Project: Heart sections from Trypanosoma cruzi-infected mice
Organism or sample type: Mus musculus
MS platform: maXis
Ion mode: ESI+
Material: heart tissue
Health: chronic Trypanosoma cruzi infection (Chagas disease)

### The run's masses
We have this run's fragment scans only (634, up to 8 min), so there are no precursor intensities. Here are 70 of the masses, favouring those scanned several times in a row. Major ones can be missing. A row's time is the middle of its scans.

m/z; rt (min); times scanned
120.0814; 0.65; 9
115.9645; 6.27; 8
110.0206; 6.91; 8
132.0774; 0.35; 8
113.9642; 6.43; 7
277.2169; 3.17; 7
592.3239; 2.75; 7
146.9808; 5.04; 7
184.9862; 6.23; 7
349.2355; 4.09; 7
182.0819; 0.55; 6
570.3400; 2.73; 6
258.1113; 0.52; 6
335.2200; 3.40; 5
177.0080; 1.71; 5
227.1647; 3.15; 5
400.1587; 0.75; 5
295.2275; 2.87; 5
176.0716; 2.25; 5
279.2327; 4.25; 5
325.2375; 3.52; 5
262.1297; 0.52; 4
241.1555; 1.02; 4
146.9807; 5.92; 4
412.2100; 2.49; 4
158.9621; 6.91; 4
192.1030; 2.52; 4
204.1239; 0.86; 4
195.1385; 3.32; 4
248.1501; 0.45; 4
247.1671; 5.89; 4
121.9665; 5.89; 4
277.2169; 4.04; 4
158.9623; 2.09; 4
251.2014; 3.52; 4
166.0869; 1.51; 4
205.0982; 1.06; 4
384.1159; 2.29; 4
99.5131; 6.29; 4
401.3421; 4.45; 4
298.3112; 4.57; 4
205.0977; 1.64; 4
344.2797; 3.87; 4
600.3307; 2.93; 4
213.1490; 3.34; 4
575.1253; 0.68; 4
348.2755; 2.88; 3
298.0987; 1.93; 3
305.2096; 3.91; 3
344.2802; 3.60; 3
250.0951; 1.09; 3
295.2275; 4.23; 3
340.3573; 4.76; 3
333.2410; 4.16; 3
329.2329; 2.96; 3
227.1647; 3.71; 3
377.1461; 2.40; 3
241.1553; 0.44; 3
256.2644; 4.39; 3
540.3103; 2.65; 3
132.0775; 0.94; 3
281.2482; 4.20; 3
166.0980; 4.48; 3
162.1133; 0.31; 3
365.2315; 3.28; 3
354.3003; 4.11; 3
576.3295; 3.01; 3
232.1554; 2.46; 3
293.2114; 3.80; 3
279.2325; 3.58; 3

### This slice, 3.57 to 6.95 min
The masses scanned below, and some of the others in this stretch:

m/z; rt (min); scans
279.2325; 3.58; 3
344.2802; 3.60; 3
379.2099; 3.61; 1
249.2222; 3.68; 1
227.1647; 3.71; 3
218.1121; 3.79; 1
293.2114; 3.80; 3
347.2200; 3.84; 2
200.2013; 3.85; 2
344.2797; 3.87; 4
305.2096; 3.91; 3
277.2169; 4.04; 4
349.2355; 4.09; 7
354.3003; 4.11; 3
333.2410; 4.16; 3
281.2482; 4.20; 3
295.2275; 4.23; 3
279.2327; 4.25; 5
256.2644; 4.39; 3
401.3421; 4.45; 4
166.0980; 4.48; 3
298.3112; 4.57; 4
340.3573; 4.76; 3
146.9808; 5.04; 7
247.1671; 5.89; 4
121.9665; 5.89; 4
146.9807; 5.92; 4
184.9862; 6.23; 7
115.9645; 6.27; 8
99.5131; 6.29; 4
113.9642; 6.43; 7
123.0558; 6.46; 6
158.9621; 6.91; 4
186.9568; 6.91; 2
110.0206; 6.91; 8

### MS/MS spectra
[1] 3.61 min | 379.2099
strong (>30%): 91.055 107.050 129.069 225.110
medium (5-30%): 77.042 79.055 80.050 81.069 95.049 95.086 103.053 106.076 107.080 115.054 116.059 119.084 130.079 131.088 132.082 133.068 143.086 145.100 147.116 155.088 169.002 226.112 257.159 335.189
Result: Low-mass fragments fit 95.086 C7H11+, 80.050 C5H6N+, 79.055 C6H7+.

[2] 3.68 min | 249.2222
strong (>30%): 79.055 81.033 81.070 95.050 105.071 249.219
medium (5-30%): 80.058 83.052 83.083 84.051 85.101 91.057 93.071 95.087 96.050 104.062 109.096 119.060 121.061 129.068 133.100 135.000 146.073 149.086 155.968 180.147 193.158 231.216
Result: Best ion formula, uncertain: C17H29O+. (p = 0.88).
Peak formulas, by exact mass: 79.055 = C6H7+ | 81.033 = C5H5O+ | 81.070 = C6H9+ | 85.101 = C6H13+ | 93.071 = C7H9+ | 95.050 = C6H7O+ | 95.087 = C7H11+ | 105.071 = C8H9+ | 133.100 = C10H13+ | 193.158 = C13H21O+ (loss of C4H8)
Candidates for C17H28O [M+H]+, with the chance of each: heptadeca-1,9,11,14-tetraen-8-ol, C=CCCCCCC(O)C=CC=CCC=CCC, p=7% | heptadeca-3,7,9,16-tetraen-6-ol, C=CCCCCCC=CC=CC(O)CC=CCC, p=6% | Avocadenofuran, C=CCCCCCCCCCCCc1ccco1, p=3% | other, p=84%

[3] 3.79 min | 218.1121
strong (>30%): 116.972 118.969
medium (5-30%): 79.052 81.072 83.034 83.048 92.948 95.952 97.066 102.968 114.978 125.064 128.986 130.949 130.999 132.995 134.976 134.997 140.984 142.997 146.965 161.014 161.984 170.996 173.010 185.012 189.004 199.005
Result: Unknown.

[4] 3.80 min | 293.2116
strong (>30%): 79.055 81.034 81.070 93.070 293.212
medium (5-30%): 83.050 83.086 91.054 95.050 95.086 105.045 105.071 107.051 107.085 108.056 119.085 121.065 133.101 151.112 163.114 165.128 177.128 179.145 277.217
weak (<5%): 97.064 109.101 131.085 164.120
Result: The ion is C18H29O3+. This scan alone may not settle the call. (p = 0.97).
Peak formulas, by exact mass: 79.055 = C6H7+ | 81.034 = C5H5O+ | 81.070 = C6H9+ | 83.050 = C5H7O+ | 83.086 = C6H11+ | 91.054 = C7H7+ | 93.070 = C7H9+ | 95.050 = C6H7O+ | 95.086 = C7H11+ | 97.064 = C6H9O+ | 105.071 = C8H9+ | 107.051 = C7H7O+ | 107.085 = C8H11+ | 109.101 = C8H13+ | 119.085 = C9H11+ | 121.065 = C8H9O+ | 131.085 = C10H11+ | 133.101 = C10H13+ | 151.112 = C10H15O+ | 165.128 = C11H17O+ | 177.128 = C12H17O+ | 179.145 = C12H19O+ | 293.212 = C18H29O3+ precursor

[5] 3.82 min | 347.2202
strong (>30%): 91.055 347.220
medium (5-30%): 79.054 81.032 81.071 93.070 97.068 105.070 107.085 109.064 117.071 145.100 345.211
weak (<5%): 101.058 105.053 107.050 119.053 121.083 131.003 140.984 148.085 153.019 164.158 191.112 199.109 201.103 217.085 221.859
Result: Best ion formula, uncertain: C19H32NaO4+. This ion alone may not settle the call. (p = 0.88).
Peak formulas, by exact mass: 79.054 = C6H7+ | 81.032 = C3H6NaO+ | 81.071 = C6H9+ | 91.055 = C7H7+ | 93.070 = C7H9+ | 101.058 = C5H9O2+ | 105.053 = C4H9O3+ | 105.070 = C8H9+ | 107.050 = C7H7O+ | 107.085 = C8H11+ | 117.071 = C9H9+ | 199.109 = C12H16NaO+ | 217.085 = C11H14NaO3+ | 347.220 = C19H32NaO4+ precursor

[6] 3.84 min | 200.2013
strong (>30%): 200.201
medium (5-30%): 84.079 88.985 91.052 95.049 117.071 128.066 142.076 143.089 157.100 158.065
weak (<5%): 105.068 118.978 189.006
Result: Best ion formula, uncertain: C12H26NO+. This scan alone may not settle the call.

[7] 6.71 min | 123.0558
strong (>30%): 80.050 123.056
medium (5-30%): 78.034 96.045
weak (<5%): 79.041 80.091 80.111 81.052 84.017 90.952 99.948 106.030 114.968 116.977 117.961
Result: Likely Nicotinamide, NC(=O)c1cccnc1 (C6H6N2O, [M+H]+). (p = 0.90). Class: Pyridines and derivatives.
Peak formulas, by exact mass: 78.034 = C5H4N+ (loss of CH3NO) | 80.050 = C5H6N+ (loss of HNCO) | 96.045 = C5H6NO+ (loss of HCN) | 123.056 = C6H7N2O+ precursor
Candidates for C6H6N2O [M+H]+, with the chance of each: Nicotinamide, NC(=O)c1cccnc1, p=90% | other, p=10%

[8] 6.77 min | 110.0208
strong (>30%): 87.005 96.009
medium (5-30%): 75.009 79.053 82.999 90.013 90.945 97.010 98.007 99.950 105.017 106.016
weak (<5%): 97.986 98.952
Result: Likely inorganic or metal-containing ion. This scan alone may not settle the call. (p = 0.90)

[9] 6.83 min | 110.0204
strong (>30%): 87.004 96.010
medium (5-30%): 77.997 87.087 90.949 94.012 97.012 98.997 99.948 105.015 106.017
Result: Likely inorganic or metal-containing ion. This scan alone may not settle the call. (p = 0.90)

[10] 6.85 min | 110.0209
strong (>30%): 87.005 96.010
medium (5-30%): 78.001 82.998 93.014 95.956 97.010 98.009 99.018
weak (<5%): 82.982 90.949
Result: Likely inorganic or metal-containing ion. This scan alone may not settle the call. (p = 0.90)

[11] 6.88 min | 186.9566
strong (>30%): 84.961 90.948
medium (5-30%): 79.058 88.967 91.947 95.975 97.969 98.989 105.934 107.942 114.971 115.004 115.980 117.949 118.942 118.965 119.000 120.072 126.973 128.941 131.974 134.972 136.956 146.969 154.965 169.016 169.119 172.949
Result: Likely inorganic or metal-containing ion. This scan alone may not settle the call. (p = 0.78)

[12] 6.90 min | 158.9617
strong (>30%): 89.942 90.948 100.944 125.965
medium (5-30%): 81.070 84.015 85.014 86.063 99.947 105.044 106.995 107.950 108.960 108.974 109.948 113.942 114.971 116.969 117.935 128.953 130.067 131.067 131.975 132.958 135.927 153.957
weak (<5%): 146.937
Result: Likely salt cluster ion. This scan alone may not settle the call. (p = 0.78)

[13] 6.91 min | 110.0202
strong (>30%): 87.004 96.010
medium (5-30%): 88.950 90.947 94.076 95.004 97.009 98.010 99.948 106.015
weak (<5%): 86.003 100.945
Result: Likely inorganic or metal-containing ion. This scan alone may not settle the call. (p = 0.80)

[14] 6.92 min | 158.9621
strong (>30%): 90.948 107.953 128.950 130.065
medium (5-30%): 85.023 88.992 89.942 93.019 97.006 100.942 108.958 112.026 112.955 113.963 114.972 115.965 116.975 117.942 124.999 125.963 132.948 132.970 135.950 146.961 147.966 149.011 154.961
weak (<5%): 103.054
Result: Likely salt cluster ion. This scan alone may not settle the call. (p = 0.78)

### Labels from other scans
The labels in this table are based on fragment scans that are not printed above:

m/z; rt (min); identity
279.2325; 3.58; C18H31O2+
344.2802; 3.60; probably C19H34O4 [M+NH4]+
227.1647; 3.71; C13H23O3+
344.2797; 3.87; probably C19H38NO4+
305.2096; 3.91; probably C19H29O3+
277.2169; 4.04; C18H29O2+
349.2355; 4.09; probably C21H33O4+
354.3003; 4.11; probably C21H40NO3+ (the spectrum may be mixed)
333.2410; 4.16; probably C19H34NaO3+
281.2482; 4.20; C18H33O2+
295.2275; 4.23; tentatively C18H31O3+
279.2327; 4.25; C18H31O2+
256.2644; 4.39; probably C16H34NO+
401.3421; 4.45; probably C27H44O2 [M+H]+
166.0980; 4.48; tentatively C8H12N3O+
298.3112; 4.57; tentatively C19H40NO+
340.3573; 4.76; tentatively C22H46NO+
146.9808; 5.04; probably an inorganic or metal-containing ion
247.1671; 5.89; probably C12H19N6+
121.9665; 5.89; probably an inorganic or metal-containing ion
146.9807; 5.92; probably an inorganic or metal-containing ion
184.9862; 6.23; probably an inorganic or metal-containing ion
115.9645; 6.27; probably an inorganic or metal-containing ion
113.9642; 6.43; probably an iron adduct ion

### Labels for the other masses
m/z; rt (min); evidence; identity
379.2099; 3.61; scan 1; not assigned
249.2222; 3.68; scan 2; tentatively C17H29O+
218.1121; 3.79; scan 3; not assigned
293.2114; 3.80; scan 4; probably C18H29O3+
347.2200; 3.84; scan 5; tentatively C19H32NaO4+
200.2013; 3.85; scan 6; tentatively C12H26NO+
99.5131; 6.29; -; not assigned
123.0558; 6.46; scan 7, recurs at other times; likely Nicotinamide, C6H6N2O [M+H]+ (perhaps background, or a peak's tail)
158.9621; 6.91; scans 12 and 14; probably a salt cluster ion
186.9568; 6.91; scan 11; probably an inorganic or metal-containing ion
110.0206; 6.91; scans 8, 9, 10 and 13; probably an inorganic or metal-containing ion